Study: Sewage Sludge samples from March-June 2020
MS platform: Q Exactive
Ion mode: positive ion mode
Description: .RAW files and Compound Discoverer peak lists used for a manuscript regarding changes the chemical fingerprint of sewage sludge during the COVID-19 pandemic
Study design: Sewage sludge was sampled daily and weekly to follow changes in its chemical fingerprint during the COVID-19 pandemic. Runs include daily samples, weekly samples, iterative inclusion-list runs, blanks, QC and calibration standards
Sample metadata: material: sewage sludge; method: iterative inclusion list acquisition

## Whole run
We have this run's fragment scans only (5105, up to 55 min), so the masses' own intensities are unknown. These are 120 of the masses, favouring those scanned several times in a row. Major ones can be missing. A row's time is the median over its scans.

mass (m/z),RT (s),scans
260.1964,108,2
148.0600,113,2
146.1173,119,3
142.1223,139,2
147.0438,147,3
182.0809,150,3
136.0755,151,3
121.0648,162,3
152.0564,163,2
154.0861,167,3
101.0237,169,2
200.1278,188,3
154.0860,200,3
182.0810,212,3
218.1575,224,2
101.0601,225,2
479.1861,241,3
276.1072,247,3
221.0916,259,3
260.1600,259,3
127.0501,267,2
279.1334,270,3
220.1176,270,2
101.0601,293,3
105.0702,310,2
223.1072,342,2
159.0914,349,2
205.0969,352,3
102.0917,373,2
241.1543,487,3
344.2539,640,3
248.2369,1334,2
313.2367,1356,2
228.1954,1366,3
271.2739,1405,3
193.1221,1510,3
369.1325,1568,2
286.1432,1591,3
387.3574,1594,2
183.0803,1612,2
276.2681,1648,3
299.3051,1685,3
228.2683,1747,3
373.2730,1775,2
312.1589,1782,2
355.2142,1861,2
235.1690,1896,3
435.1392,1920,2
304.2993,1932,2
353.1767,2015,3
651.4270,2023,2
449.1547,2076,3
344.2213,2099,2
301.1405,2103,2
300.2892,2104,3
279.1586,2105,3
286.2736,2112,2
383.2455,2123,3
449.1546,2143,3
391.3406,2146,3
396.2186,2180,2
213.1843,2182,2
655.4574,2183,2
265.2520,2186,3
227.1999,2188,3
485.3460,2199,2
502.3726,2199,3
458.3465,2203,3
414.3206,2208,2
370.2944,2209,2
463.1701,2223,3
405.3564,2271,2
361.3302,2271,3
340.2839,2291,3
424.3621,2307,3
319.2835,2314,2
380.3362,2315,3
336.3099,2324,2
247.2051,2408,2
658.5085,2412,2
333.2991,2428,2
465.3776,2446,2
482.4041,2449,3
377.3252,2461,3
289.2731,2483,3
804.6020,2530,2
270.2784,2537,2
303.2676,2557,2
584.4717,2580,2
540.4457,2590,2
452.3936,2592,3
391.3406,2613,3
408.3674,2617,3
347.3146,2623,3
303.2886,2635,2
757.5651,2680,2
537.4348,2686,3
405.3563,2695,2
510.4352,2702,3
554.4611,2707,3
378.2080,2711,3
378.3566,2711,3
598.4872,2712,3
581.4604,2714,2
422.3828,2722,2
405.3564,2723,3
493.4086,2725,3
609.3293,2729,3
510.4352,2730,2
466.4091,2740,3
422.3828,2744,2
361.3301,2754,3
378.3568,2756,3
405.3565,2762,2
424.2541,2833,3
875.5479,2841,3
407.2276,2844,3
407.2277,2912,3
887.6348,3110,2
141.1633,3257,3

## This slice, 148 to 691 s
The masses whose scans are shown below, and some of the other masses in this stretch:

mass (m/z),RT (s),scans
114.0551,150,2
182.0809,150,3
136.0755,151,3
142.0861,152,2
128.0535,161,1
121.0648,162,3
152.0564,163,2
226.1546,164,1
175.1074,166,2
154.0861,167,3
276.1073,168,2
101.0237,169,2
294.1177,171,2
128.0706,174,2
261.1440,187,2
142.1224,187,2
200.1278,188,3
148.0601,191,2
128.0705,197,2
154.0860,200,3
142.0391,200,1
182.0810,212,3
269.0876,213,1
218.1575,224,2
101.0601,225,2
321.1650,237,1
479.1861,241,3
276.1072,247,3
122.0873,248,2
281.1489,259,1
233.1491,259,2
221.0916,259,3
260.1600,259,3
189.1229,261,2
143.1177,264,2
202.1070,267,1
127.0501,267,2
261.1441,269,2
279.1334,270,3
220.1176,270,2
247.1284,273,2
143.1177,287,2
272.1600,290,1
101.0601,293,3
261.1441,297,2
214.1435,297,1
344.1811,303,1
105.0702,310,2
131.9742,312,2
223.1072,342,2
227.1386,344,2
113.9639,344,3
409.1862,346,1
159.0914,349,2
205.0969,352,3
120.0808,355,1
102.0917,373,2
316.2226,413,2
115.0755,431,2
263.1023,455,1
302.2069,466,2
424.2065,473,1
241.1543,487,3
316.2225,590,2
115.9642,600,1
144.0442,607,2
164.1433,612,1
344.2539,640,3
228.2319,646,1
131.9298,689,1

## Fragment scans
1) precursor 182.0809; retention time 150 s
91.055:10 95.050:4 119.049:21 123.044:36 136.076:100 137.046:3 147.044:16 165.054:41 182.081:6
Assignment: Best structure, with high confidence: Tyrosine, NC(Cc1ccc(O)cc1)C(=O)O (C9H11NO3, [M+H]+).
Chance of each structure for C9H11NO3 [M+H]+: 0.92 Tyrosine, NC(Cc1ccc(O)cc1)C(=O)O | 0.08 not listed
Assigned peaks: 91.055 C7H7+ benzyl/tropylium | 119.049 C8H7O+ | 123.044 C7H7O2+ | 136.076 C8H10NO+ tyrosine immonium | 147.044 C9H7O2+ | 165.054 C9H9O3+ | 182.081 C9H12NO3+ precursor

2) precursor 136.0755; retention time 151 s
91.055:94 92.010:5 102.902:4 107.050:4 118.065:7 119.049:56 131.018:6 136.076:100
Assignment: Composition C8H10NO+; not identified further. May be an in-source fragment.
Assigned peaks: 91.055 C7H7+ | 107.050 C7H7O+ | 118.065 C8H8N+ | 119.049 C8H7O+ | 136.076 C8H10NO+ precursor

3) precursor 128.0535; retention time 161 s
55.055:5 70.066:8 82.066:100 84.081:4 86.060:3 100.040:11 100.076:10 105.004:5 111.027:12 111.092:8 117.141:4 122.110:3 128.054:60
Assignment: Losses from the precursor: NH3 to 111.027. By mass alone: 82.066 C5H8N+.

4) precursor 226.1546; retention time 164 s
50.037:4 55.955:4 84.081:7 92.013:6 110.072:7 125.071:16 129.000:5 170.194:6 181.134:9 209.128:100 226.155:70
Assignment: Ion C11H20N3O2+, likely [M+H]+ of C11H19N3O2; structure open. Class: Carboxylic acids and derivatives.
Chance of each structure for C11H19N3O2 [M+H]+: 0.40 NCCCCC1NC(=O)C2CCCN2C1=O | 0.60 not listed
Assigned peaks: 84.081 C5H10N+ | 110.072 C5H8N3+ | 125.071 C6H9N2O+ | 181.134 C10H17N2O+ | 209.128 C11H17N2O2+ | 226.155 C11H20N3O2+ precursor

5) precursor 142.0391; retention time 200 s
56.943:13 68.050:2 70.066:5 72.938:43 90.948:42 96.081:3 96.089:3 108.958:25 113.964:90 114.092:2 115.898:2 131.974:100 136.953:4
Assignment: Likely inorganic or metal-containing ion.

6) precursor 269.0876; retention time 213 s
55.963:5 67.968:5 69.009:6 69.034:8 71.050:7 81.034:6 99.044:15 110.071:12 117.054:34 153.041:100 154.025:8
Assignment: Ion C10H13N4O5+, likely [M+H]+ of C10H12N4O5; structure open. Class: Purine nucleosides.
Chance of each structure for C10H12N4O5 [M+H]+: 0.06 O=c1[nH]c(=O)c2ncn(C3CC(O)C(CO)O3)c2[nH]1 | 0.04 xanthosine, O=c1nc(O)c2c(ncn2C2CC(O)C(CO)O2)[nH]1 | 0.90 not listed
Assigned peaks: 69.009 C2HN2O+ | 69.034 C4H5O+ | 71.050 C4H7O+ | 81.034 C5H5O+ | 99.044 C5H7O2+ | 110.071 C5H8N3+ | 117.054 C5H9O3+ | 153.041 C5H5N4O2+ | 154.025 C5H4N3O3+

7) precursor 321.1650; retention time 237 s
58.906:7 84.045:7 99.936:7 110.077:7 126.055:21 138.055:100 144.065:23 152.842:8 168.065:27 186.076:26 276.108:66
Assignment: Composition C13H25N2O7+; not identified further. Class: Organooxygen compounds.
Assigned peaks: 84.045 C4H6NO+ | 126.055 C6H8NO2+ | 138.055 C7H8NO2+ | 144.065 C6H10NO3+ | 168.065 C8H10NO3+ | 186.076 C8H12NO4+ | 276.108 C11H18NO7+

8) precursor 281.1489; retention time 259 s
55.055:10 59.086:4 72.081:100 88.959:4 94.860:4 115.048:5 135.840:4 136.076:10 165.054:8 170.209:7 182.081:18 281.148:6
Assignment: [M+H]+, C14H20N2O4, CC(C)C(N)C(=O)NC(Cc1ccc(O)cc1)C(=O)O, Val-Tyr [level 2].
Assigned peaks: 55.055 C4H7+ | 72.081 C4H10N+ valine immonium | 136.076 C8H10NO+ tyrosine immonium | 165.054 C9H9O3+ (*C(Cc1ccc(O)cc1)C(=O)O) | 182.081 C9H12NO3+ (*NC(Cc1ccc(O)cc1)C(=O)O) | 281.148 C14H21N2O4+ precursor

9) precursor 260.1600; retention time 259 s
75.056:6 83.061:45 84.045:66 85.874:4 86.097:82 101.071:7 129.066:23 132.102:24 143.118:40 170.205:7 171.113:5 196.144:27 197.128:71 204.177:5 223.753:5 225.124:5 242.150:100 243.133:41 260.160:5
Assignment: Ion C11H22N3O4+, likely [M+H]+ of C11H21N3O4; structure open. Class: Carboxylic acids and derivatives.
Chance of each structure for C11H21N3O4 [M+H]+: 0.10 Gln-Ile, CCC(C)C(NC(=O)C(N)CCC(N)=O)C(=O)O | 0.06 Gln-Leu, CC(C)CC(NC(=O)C(N)CCC(N)=O)C(=O)O | 0.84 not listed
Assigned peaks: 75.056 C2H7N2O+ | 83.061 C4H7N2+ | 84.045 C4H6NO+ | 86.097 C5H12N+ | 101.071 C4H9N2O+ | 129.066 C5H9N2O2+ | 132.102 C6H14NO2+ | 143.118 C7H15N2O+ | 171.113 C8H15N2O2+ | 196.144 C10H18N3O+ | 197.128 C10H17N2O2+ | 225.124 C11H17N2O3+ | 242.150 C11H20N3O3+ | 260.160 C11H22N3O4+ precursor

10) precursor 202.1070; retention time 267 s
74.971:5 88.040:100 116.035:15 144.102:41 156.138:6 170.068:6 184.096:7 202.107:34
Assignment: Composition C9H16NO4+; not identified further.
Assigned peaks: 88.040 C3H6NO2+ | 116.035 C4H6NO3+ | 144.102 C7H14NO2+ | 202.107 C9H16NO4+ precursor

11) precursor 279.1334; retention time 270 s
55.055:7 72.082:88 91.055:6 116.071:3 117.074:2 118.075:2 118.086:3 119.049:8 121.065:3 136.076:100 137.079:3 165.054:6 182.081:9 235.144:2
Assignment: Composition C14H19N2O4+; not identified further. Class: Carboxylic acids and derivatives.
Chance of each structure for C14H18N2O4 [M+H]+: 0.11 prolyltyrosine, O=C(O)C(Cc1ccc(O)cc1)NC(=O)C1CCCN1 | 0.89 not listed
Assigned peaks: 55.055 C4H7+ | 72.082 C4H10N+ | 91.055 C7H7+ | 119.049 C8H7O+ | 136.076 C8H10NO+ | 165.054 C9H9O3+ | 182.081 C9H12NO3+

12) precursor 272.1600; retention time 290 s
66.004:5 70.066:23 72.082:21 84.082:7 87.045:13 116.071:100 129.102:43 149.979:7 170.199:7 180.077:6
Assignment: Ion C12H22N3O4+, likely [M+H]+ of C12H21N3O4; structure open.
Chance of each structure for C12H21N3O4 [M+H]+: 0.08 Val-Gly-Pro, CC(C)C(N)C(=O)NCC(=O)N1CCCC1C(=O)O | 0.08 Gly-Val-Pro, CC(C)C(NC(=O)CN)C(=O)N1CCCC1C(=O)O | 0.84 not listed
Assigned peaks: 70.066 C4H8N+ | 72.082 C4H10N+ | 87.045 C4H7O2+ | 116.071 C5H10NO2+ | 129.102 C6H13N2O+

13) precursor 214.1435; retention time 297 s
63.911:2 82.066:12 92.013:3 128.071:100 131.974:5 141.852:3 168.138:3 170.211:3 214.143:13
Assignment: Ion C11H20NO3+, likely [M+H]+ of C11H19NO3; structure open.
Chance of each structure for C11H19NO3 [M+H]+: 0.12 CCCC(=O)CC1CCCC(C(=O)O)N1 (in silico) | 0.88 not listed
Assigned peaks: 82.066 C5H8N+ | 128.071 C6H10NO2+ | 214.143 C11H20NO3+ precursor

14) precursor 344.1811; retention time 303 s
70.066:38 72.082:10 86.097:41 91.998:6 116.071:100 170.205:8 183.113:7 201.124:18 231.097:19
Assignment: Ion C15H26N3O6+, likely [M+H]+ of C15H25N3O6; structure open. Class: Polypeptides.
Chance of each structure for C15H25N3O6 [M+H]+: 0.49 Ile-Asp-Pro, CCC(C)C(N)C(=O)NC(CC(=O)O)C(=O)N1CCCC1C(=O)O | 0.11 Leu-Asp-Pro, CC(C)CC(N)C(=O)NC(CC(=O)O)C(=O)N1CCCC1C(=O)O | 0.40 not listed
Assigned peaks: 70.066 C4H8N+ | 72.082 C4H10N+ | 86.097 C5H12N+ | 91.998 CH2NO4+ | 116.071 C5H10NO2+ | 183.113 C9H15N2O2+ | 201.124 C9H17N2O3+ | 231.097 C9H15N2O5+

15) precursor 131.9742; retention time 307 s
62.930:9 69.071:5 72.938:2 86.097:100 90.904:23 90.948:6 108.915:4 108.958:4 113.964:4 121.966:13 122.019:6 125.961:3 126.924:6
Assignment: Likely inorganic or metal-containing ion. A better scan would help confirm this.

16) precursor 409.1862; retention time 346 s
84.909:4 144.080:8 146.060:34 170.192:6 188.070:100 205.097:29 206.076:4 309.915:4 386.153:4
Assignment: [2M+H]+ of C11H12N2O2, probably Tryptophan, NC(Cc1c[nH]c2ccccc12)C(=O)O. Class: Indoles and derivatives. This ion alone may not settle the call.
Assigned peaks: 144.080 C10H10N+ | 146.060 C9H8NO+ | 188.070 C9H8N4O+•

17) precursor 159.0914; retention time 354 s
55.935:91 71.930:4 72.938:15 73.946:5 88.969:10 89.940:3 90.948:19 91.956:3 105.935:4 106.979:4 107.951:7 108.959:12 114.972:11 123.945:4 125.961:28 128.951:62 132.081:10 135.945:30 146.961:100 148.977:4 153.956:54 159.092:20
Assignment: Likely inorganic or metal-containing ion.

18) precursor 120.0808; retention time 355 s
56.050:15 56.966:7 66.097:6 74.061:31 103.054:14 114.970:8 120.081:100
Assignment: Composition C8H10N+; not identified further. A better scan would help confirm this.

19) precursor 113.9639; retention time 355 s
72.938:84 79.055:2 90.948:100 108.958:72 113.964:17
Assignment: Reads as iron adduct ion (FeC2H4NO+).

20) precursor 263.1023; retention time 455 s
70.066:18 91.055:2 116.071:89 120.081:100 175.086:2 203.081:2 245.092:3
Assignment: Ion formula probably C13H15N2O4+. Class: Carboxylic acids and derivatives.
Chance of each structure for C13H14N2O4 [M+H]+: 0.07 O=C(O)CC1NC(=O)C(Cc2ccccc2)NC1=O | 0.04 6-amino-3-benzyl-1,4-oxazocane-2,5,8-trione, NC1CC(=O)OC(=O)C(Cc2ccccc2)NC1=O | 0.89 not listed
Assigned peaks: 70.066 C4H8N+ | 116.071 C5H10NO2+ | 120.081 C8H10N+

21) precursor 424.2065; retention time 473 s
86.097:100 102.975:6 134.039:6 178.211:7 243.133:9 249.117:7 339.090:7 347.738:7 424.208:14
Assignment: Ion C20H30N3O7+, likely [M+H]+ of C20H29N3O7; structure open. A better scan would help confirm this.
Assigned peaks: 86.097 C5H12N+ | 424.208 C20H30N3O7+ precursor

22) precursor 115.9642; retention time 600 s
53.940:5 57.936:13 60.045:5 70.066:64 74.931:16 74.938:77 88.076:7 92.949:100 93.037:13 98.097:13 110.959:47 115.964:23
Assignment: Likely inorganic or metal-containing ion.

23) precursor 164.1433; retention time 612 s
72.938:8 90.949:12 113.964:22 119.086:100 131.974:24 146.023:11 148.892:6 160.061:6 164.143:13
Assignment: Composition C11H18N+; not identified further.
Assigned peaks: 119.086 C9H11+ | 164.143 C11H18N+ precursor

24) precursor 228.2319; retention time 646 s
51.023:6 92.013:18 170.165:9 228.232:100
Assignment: Ion formula probably C14H30NO+.

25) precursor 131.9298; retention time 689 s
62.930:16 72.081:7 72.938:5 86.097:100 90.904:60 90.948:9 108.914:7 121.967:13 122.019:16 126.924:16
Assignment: Likely inorganic or metal-containing ion.

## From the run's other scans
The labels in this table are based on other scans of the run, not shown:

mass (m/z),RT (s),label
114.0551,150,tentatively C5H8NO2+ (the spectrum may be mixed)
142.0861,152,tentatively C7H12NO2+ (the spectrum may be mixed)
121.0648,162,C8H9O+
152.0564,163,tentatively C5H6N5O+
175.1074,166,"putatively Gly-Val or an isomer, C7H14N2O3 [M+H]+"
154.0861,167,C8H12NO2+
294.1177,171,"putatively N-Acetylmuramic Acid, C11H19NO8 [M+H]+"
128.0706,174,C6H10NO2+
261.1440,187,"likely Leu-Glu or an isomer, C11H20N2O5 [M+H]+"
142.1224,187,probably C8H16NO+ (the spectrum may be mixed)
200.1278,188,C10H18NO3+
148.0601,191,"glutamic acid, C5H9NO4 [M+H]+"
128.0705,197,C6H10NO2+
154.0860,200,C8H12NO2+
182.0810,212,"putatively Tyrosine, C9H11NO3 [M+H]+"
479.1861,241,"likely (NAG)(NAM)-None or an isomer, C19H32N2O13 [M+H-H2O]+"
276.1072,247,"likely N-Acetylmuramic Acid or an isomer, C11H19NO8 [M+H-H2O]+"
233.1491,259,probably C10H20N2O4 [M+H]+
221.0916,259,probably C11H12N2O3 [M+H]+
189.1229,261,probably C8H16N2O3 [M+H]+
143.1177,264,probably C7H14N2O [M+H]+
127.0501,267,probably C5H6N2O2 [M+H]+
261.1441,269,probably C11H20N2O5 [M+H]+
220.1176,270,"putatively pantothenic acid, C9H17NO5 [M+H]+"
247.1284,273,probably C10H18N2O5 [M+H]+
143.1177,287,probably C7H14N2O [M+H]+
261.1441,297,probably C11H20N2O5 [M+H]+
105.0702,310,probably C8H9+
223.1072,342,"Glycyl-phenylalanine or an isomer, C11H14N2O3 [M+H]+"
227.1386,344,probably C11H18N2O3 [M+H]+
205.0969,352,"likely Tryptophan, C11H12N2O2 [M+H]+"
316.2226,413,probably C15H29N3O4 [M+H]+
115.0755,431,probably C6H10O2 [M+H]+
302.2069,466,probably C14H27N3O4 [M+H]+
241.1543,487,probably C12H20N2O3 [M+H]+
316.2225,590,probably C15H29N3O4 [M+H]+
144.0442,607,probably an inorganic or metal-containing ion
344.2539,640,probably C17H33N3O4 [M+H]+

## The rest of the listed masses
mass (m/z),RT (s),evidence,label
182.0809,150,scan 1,"Tyrosine, C9H11NO3 [M+H]+"
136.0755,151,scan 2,C8H10NO+
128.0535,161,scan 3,no label
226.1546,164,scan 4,probably C11H19N3O2 [M+H]+
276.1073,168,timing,probably [M+H-H2O]+ of the molecule that gives 294.1177 (putatively N-Acetylmuramic Acid)
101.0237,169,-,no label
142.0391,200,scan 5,probably an inorganic or metal-containing ion
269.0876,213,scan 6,probably C10H12N4O5 [M+H]+
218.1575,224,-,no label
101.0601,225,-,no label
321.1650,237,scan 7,C13H25N2O7+
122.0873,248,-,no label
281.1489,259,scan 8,"putatively Val-Tyr, C14H20N2O4 [M+H]+"
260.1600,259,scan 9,probably C11H21N3O4 [M+H]+
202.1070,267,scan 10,C9H16NO4+
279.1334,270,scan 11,C14H19N2O4+
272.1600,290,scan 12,probably C12H21N3O4 [M+H]+
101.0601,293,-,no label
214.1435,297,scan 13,probably C11H19NO3 [M+H]+
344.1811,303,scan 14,probably C15H25N3O6 [M+H]+
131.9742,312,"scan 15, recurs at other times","probably an inorganic or metal-containing ion (perhaps background, or a peak's tail)"
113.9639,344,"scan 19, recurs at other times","probably an iron adduct ion (perhaps background, or a peak's tail)"
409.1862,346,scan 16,"likely Tryptophan, C11H12N2O2 [2M+H]+"
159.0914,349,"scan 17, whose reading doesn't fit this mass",no label
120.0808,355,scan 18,probably C8H10N+
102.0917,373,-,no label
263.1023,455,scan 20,tentatively C13H15N2O4+
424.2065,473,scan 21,probably C20H29N3O7 [M+H]+
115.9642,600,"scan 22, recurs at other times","probably an inorganic or metal-containing ion (perhaps background, or a peak's tail)"
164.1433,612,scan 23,C11H18N+
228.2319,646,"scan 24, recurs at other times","tentatively C14H30NO+ (perhaps background, or a peak's tail)"
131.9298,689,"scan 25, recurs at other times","probably an inorganic or metal-containing ion (perhaps background, or a peak's tail)"

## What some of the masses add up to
- At 171 s, 2 masses probably come from one molecule, putatively N-Acetylmuramic Acid (C11H19NO8): 294.1177 [M+H]+ and 276.1073 [M+H-H2O]+.